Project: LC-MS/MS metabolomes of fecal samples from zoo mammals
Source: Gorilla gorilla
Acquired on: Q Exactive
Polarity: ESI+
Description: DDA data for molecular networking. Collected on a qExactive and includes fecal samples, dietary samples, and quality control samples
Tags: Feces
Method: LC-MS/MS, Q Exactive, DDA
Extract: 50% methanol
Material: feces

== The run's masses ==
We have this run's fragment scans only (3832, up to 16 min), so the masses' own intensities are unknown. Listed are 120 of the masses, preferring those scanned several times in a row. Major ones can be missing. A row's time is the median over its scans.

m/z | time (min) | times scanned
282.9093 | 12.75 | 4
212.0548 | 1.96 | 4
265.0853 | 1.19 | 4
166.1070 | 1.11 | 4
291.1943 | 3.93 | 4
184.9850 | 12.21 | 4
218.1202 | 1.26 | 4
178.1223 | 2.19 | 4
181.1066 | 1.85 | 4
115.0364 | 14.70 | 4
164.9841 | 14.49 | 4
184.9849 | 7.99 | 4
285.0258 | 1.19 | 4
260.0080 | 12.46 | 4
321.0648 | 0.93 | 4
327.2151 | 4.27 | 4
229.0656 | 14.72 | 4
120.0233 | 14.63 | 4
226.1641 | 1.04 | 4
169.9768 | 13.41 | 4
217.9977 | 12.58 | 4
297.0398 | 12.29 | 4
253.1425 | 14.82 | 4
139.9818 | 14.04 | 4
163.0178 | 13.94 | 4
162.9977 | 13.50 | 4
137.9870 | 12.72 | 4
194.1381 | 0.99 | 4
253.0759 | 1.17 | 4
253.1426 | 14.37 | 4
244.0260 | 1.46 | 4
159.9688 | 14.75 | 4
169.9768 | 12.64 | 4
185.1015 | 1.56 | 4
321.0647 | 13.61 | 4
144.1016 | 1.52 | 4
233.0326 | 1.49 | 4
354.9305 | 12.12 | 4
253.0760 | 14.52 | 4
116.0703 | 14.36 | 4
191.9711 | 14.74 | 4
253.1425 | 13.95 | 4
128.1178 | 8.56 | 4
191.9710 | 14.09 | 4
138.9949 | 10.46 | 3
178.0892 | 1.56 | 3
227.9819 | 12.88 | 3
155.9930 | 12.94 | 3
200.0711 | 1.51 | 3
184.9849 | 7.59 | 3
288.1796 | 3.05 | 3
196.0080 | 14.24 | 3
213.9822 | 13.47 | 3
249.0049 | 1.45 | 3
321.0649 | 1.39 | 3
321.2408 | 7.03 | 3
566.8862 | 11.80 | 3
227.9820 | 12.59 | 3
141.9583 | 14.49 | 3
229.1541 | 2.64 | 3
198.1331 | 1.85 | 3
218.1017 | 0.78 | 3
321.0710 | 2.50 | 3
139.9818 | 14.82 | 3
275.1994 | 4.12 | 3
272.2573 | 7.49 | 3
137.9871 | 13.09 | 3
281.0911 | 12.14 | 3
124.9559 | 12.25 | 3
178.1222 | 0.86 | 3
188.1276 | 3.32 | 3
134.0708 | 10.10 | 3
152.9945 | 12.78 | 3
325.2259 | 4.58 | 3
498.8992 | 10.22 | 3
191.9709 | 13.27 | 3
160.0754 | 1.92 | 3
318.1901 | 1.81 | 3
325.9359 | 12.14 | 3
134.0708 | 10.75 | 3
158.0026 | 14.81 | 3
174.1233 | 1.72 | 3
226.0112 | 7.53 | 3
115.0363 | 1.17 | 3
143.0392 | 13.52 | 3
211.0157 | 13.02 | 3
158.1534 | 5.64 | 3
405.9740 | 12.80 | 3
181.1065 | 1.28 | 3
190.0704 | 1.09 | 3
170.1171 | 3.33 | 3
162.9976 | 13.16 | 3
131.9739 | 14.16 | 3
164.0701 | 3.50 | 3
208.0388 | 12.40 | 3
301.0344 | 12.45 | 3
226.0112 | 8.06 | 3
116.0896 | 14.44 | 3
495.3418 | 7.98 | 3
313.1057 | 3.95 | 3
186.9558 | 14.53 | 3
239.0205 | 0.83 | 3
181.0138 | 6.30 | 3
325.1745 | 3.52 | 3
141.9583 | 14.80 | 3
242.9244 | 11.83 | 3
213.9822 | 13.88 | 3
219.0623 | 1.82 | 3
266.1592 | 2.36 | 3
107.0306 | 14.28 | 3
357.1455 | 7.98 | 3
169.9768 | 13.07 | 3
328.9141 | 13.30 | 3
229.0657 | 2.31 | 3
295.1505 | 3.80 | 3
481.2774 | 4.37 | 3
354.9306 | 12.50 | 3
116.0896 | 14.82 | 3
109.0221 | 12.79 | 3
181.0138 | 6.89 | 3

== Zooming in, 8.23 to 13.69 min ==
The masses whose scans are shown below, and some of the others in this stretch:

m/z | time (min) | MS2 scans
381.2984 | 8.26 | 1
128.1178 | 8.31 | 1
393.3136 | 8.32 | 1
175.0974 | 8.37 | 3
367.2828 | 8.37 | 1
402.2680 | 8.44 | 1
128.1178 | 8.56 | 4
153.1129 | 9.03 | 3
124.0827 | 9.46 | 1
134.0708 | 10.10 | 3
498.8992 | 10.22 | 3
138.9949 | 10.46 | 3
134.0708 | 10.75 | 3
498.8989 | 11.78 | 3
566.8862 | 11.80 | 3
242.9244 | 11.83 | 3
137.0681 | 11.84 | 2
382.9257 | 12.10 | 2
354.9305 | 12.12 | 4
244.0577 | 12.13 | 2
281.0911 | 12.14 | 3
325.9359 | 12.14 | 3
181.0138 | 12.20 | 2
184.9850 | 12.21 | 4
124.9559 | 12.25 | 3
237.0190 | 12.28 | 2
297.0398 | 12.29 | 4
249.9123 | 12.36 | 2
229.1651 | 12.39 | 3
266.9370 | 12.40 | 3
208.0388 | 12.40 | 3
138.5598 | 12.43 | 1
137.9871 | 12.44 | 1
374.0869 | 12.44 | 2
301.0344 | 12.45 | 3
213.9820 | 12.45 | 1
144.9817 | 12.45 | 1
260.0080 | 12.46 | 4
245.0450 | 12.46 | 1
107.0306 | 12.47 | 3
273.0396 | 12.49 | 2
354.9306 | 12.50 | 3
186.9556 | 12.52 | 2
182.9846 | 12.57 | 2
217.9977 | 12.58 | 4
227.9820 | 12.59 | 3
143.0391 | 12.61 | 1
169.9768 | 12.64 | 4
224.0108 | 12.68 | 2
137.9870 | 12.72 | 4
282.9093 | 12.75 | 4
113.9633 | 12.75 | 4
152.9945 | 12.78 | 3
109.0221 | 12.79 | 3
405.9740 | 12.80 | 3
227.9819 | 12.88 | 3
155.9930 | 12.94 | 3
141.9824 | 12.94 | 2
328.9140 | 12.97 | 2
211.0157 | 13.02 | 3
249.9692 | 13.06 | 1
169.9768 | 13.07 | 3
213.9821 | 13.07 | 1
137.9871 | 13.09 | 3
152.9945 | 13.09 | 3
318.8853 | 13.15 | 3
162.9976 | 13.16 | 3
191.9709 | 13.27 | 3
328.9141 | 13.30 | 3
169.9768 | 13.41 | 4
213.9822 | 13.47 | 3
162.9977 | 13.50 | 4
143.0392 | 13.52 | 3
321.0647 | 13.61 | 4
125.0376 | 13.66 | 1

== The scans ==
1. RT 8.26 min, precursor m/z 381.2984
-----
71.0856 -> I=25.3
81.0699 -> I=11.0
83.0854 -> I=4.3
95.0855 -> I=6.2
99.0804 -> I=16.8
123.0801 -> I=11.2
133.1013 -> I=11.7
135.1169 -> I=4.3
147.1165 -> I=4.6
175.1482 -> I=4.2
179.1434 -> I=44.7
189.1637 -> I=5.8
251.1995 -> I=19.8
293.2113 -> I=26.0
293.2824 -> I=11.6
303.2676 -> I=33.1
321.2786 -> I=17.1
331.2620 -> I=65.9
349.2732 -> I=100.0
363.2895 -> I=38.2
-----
The ion is C23H41O4+. Estimated probability 0.99.
Annotated peaks: 71.0856 C5H11+ | 81.0699 C6H9+ | 83.0854 C6H11+ | 95.0855 C7H11+ | 99.0804 C6H11O+ | 123.0801 C8H11O+ | 133.1013 C10H13+ | 135.1169 C10H15+ | 147.1165 C11H15+ | 175.1482 C13H19+ | 179.1434 C12H19O+ | 189.1637 C14H21+ | 251.1995 C16H27O2+ | 293.2113 C18H29O3+ (loss of C5H12O) | 303.2676 C21H35O+ (loss of C2H6O3) | 321.2786 C21H37O2+ (loss of C2H4O2) | 331.2620 C22H35O2+ | 349.2732 C22H37O3+ (loss of CH4O) | 363.2895 C23H39O3+ (loss of H2O)

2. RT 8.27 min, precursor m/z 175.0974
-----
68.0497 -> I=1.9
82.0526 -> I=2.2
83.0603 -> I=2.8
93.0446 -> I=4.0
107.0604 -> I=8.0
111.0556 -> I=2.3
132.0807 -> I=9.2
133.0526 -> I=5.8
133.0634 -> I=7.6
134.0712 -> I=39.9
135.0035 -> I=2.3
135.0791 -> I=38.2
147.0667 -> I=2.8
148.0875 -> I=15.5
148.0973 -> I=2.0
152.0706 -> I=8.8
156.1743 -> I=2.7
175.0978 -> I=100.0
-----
The ion is C9H11N4+. Estimated probability 1.00.
Annotated peaks: 68.0497 C4H6N+ | 83.0603 C4H7N2+ (loss of C5H4N2) | 93.0446 C5H5N2+ (loss of C4H6N2) | 107.0604 C6H7N2+ (loss of C3H4N2) | 133.0634 C7H7N3+• | 134.0712 C7H8N3+ (loss of C2H3N) | 135.0791 C7H9N3+• | 147.0667 C7H7N4+ (loss of C2H4) | 148.0875 C8H10N3+ (loss of HCN) | 175.0978 C9H11N4+ (precursor)

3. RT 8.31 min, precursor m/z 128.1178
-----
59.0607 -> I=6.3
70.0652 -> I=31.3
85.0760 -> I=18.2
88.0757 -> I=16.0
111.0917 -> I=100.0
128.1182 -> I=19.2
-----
The ion is C6H14N3+. Estimated probability 1.00.
Annotated peaks: 59.0607 C2H7N2+ (loss of C4H7N) | 70.0652 C4H8N+ (loss of C2H6N2) | 85.0760 C4H9N2+ (loss of C2H5N) | 111.0917 C6H11N2+ (loss of NH3) | 128.1182 C6H14N3+ (precursor)
Structure candidates for C6H13N3 [M+H]+, most likely first: 2-(2-methyl-4,5-dihydroimidazol-1-yl)ethanamine, CC1=NCCN1CCN 0.10 | something else 0.90

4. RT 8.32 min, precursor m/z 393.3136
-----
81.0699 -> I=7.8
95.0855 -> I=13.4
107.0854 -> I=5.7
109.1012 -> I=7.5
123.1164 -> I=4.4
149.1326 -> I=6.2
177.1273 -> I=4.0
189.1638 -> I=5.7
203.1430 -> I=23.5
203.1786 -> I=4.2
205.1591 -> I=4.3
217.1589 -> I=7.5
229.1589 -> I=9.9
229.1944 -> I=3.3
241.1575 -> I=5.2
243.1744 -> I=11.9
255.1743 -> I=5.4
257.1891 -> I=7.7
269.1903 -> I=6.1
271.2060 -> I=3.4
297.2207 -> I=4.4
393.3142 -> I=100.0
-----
The ion is C28H41O+. Estimated probability 0.91.
Annotated peaks: 81.0699 C6H9+ | 95.0855 C7H11+ | 107.0854 C8H11+ | 109.1012 C8H13+ | 123.1164 C9H15+ | 149.1326 C11H17+ | 177.1273 C12H17O+ | 189.1638 C14H21+ | 203.1430 C14H19O+ | 203.1786 C15H23+ | 205.1591 C14H21O+ | 217.1589 C15H21O+ | 229.1589 C16H21O+ | 229.1944 C17H25+ | 243.1744 C17H23O+ | 255.1743 C18H23O+ | 257.1891 C18H25O+ | 269.1903 C19H25O+ | 271.2060 C19H27O+ | 297.2207 C21H29O+ (loss of C7H12) | 393.3142 C28H41O+ (precursor)

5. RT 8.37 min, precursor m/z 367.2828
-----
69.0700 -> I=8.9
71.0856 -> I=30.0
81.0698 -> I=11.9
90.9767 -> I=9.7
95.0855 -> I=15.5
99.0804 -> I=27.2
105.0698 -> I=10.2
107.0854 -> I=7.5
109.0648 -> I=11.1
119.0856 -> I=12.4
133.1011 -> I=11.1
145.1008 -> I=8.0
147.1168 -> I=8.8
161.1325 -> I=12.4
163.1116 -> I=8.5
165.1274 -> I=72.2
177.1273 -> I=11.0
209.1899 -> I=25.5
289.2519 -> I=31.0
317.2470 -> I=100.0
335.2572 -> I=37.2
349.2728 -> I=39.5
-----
The ion is C22H39O4+. Estimated probability 0.99.
Annotated peaks: 69.0700 C5H9+ | 71.0856 C5H11+ | 81.0698 C6H9+ | 95.0855 C7H11+ | 99.0804 C6H11O+ | 105.0698 C8H9+ | 107.0854 C8H11+ | 109.0648 C7H9O+ | 119.0856 C9H11+ | 133.1011 C10H13+ | 145.1008 C11H13+ | 147.1168 C11H15+ | 161.1325 C12H17+ | 163.1116 C11H15O+ | 165.1274 C11H17O+ | 177.1273 C12H17O+ | 209.1899 C14H25O+ | 289.2519 C20H33O+ (loss of C2H6O3) | 317.2470 C21H33O2+ | 335.2572 C21H35O3+ (loss of CH4O) | 349.2728 C22H37O3+ (loss of H2O)

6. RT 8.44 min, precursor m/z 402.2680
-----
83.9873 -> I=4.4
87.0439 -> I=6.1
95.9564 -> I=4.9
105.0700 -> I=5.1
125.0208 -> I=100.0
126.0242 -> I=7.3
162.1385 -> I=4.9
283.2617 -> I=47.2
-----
Best ion formula, uncertain: C23H38NaO4+. The selected precursor is its M+1 isotope peak. Estimated probability 0.64.

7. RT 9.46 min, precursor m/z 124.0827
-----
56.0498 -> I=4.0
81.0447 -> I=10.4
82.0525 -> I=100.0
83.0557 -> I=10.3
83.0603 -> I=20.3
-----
No annotation.

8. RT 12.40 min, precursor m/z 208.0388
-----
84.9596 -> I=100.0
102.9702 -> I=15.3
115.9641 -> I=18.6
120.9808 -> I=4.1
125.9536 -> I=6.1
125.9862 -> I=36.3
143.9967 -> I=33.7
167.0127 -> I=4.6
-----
Reads as calcium adduct ion (CaC7H10N3O2+). Estimated probability 0.80.

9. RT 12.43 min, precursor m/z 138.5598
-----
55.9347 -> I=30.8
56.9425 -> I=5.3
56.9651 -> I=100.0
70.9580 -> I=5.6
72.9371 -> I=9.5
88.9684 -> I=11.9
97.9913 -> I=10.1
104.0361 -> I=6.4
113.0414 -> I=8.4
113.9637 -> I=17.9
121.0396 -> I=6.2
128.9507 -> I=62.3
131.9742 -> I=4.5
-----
Reads as inorganic or metal-containing ion. Estimated probability 0.80.

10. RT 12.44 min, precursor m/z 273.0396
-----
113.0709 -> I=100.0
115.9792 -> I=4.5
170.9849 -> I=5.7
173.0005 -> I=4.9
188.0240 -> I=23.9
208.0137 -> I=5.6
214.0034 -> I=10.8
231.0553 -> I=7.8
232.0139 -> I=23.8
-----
Reads as iron adduct ion (FeC8H15N3O4+). Estimated probability 0.88.

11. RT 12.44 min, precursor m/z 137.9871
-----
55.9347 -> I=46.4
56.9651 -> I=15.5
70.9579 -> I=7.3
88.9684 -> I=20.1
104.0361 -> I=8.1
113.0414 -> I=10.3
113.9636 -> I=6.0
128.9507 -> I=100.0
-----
Reads as inorganic or metal-containing ion. Estimated probability 0.80.

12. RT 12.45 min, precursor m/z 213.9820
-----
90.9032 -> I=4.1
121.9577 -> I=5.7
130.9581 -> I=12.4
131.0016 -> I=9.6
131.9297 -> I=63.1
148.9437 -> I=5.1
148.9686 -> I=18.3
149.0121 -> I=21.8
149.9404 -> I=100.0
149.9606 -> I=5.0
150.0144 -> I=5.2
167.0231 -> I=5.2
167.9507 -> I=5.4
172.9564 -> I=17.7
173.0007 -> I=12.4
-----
Reads as inorganic or metal-containing ion. Estimated probability 0.80.

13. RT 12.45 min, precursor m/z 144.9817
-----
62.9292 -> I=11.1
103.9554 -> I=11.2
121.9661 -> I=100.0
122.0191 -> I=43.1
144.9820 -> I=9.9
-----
Reads as inorganic or metal-containing ion. Estimated probability 0.80.

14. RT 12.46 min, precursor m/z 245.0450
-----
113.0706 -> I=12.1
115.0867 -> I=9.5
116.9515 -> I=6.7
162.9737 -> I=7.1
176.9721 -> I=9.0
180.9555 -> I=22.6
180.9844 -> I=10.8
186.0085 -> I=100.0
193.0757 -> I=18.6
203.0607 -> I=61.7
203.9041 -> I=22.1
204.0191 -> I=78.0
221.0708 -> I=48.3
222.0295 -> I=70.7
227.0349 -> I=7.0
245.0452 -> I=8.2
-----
By mass alone: 113.0706 C5H9N2O+.

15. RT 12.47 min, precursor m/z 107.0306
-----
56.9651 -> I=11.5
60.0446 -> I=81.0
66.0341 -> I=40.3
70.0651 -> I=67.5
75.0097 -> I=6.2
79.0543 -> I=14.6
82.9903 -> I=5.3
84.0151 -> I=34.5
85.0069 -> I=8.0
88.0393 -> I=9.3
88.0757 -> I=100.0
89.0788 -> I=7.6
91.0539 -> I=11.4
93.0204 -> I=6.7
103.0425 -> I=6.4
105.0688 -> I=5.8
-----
No annotation.

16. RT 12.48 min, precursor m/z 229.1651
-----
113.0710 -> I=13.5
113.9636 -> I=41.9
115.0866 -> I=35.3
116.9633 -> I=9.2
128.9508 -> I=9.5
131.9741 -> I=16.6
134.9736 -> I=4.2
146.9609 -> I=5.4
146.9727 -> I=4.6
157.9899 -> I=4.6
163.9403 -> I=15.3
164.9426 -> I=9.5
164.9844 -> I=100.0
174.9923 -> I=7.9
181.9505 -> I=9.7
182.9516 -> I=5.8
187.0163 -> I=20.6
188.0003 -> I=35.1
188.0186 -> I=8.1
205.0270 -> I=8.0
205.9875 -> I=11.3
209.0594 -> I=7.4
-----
The ion is C10H21N4O2+. A better scan would help confirm this. Much of the strong signal is not assigned to this ion.

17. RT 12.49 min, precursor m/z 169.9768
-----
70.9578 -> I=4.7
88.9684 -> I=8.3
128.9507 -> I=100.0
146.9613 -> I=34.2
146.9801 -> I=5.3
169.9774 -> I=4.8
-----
Reads as inorganic or metal-containing ion. Estimated probability 0.80.

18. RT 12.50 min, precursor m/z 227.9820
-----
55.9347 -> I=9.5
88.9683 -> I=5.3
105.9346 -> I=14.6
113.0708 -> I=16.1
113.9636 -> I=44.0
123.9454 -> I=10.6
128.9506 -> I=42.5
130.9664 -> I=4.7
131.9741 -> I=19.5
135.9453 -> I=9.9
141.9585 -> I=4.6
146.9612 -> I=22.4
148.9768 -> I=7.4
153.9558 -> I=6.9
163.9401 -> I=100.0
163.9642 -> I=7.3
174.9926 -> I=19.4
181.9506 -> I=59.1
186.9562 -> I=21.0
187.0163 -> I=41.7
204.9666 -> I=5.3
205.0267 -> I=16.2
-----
Reads as inorganic or metal-containing ion. Estimated probability 0.80.

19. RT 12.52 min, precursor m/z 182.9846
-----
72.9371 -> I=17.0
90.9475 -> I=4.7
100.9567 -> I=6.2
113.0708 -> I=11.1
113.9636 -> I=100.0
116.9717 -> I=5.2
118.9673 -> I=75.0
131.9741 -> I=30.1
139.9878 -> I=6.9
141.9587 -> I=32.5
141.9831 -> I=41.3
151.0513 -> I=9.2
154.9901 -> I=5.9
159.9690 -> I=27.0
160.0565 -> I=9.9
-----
Reads as inorganic or metal-containing ion. Estimated probability 0.80.

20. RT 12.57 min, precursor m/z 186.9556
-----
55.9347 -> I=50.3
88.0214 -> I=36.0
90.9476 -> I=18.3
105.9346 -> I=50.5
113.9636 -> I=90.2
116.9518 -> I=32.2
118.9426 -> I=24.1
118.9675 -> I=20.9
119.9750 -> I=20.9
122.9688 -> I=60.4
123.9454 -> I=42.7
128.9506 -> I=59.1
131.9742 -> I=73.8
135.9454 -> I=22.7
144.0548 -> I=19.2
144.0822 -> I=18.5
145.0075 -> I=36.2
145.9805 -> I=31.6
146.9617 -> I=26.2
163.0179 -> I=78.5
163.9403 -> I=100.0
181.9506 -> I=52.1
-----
Reads as inorganic or metal-containing ion. Estimated probability 0.80.

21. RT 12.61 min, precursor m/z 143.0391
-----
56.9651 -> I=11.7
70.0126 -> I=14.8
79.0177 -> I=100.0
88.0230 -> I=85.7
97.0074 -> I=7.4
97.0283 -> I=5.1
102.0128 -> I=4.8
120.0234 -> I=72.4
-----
Not annotated.

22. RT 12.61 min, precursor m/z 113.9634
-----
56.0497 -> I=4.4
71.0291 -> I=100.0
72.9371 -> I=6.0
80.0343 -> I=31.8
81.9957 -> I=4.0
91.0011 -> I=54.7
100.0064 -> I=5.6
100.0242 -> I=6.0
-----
Reads as iron adduct ion (FeC2H4NO+). A better scan would help confirm this. Estimated probability 0.95.

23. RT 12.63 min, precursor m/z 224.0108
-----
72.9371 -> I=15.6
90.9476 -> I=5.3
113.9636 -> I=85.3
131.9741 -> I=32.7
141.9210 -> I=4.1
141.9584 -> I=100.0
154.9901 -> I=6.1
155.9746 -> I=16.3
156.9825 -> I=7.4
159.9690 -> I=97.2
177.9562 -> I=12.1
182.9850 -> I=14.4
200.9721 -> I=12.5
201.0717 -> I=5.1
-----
Reads as inorganic or metal-containing ion. Estimated probability 0.80.

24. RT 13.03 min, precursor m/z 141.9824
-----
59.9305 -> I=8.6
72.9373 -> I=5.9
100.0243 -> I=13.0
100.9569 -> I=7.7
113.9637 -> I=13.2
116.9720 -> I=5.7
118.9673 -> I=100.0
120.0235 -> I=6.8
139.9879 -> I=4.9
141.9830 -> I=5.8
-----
Reads as inorganic or metal-containing ion. Estimated probability 0.80.

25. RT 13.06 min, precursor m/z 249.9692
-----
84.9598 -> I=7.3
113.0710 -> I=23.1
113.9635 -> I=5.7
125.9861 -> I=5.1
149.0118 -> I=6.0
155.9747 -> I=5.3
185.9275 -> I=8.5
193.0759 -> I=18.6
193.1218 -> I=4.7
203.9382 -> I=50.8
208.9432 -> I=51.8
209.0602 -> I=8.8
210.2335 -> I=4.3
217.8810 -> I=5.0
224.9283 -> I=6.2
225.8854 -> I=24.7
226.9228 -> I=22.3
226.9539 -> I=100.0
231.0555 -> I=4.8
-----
Reads as inorganic or metal-containing ion. Estimated probability 0.80.

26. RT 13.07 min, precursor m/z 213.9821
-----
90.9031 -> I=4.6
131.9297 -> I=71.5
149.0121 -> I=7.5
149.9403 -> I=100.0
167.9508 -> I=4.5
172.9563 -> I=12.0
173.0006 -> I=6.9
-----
Reads as inorganic or metal-containing ion. Estimated probability 0.80.

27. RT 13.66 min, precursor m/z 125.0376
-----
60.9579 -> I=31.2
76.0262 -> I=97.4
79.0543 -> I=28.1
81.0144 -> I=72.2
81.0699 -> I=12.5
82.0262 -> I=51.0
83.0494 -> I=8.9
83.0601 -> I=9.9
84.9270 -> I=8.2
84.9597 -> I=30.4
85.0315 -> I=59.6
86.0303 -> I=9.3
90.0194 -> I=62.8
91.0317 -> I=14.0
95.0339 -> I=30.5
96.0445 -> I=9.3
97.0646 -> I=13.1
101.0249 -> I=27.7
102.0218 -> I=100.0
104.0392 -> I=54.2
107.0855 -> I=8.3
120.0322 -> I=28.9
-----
Unassigned.

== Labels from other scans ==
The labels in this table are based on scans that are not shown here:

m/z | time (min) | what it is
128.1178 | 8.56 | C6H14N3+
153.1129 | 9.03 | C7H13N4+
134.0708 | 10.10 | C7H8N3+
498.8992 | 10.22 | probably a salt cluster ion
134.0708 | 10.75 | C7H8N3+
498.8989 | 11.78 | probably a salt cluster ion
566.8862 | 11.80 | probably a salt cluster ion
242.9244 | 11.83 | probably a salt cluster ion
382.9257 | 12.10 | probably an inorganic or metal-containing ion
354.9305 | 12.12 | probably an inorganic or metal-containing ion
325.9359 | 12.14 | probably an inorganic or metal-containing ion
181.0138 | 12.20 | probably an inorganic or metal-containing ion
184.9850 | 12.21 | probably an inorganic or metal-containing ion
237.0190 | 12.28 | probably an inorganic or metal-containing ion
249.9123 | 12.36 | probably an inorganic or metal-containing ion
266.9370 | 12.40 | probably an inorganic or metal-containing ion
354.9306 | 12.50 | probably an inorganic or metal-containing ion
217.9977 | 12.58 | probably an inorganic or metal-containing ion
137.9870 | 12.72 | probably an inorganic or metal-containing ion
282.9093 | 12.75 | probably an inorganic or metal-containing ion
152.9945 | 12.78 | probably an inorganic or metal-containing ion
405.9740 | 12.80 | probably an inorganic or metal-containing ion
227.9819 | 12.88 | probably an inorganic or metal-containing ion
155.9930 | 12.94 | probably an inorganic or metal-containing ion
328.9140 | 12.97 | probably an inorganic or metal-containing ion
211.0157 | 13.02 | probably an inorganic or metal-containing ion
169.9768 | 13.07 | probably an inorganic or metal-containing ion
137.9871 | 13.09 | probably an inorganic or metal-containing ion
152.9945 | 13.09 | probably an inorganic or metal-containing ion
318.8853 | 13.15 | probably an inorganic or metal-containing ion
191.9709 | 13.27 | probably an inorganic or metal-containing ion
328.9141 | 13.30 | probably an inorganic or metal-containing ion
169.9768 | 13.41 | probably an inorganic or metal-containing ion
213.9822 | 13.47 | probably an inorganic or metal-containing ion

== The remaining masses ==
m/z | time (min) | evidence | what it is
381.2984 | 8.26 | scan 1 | C23H41O4+
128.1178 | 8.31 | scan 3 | C6H14N3+
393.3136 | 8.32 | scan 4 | C28H41O+
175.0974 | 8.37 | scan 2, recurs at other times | C9H11N4+ (perhaps background, or a peak's tail)
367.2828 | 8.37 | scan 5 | C22H39O4+
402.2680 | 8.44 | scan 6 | perhaps an isotope peak of C23H38NaO4+
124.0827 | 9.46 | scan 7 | unknown
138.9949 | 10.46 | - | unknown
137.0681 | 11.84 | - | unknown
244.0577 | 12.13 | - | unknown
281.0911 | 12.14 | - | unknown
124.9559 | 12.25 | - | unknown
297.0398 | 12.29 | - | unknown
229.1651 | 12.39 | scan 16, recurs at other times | probably C10H21N4O2+ (the spectrum may be mixed) (perhaps background, or a peak's tail)
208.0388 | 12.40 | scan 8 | probably a calcium adduct ion
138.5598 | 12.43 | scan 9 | probably an inorganic or metal-containing ion
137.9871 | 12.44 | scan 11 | probably an inorganic or metal-containing ion
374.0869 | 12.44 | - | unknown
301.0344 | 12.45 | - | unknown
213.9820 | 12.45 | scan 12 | probably an inorganic or metal-containing ion
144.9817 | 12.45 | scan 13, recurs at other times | probably an inorganic or metal-containing ion (perhaps background, or a peak's tail)
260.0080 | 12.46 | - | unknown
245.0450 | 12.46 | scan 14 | unknown
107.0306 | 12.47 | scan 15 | unknown
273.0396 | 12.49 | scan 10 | probably an iron adduct ion
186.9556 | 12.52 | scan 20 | probably an inorganic or metal-containing ion
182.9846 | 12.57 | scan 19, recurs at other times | probably an inorganic or metal-containing ion (perhaps background, or a peak's tail)
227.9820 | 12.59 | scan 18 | probably an inorganic or metal-containing ion
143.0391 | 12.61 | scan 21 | unknown
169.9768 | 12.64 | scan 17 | probably an inorganic or metal-containing ion
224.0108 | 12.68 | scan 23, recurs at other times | probably an inorganic or metal-containing ion (perhaps background, or a peak's tail)
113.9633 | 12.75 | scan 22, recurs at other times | probably an iron adduct ion (perhaps background, or a peak's tail)
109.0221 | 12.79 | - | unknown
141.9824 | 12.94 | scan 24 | probably an inorganic or metal-containing ion
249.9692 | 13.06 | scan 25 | probably an inorganic or metal-containing ion
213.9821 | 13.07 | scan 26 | probably an inorganic or metal-containing ion
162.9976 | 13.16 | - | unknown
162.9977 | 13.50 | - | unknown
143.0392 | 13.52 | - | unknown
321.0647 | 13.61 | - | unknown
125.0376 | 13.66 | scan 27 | unknown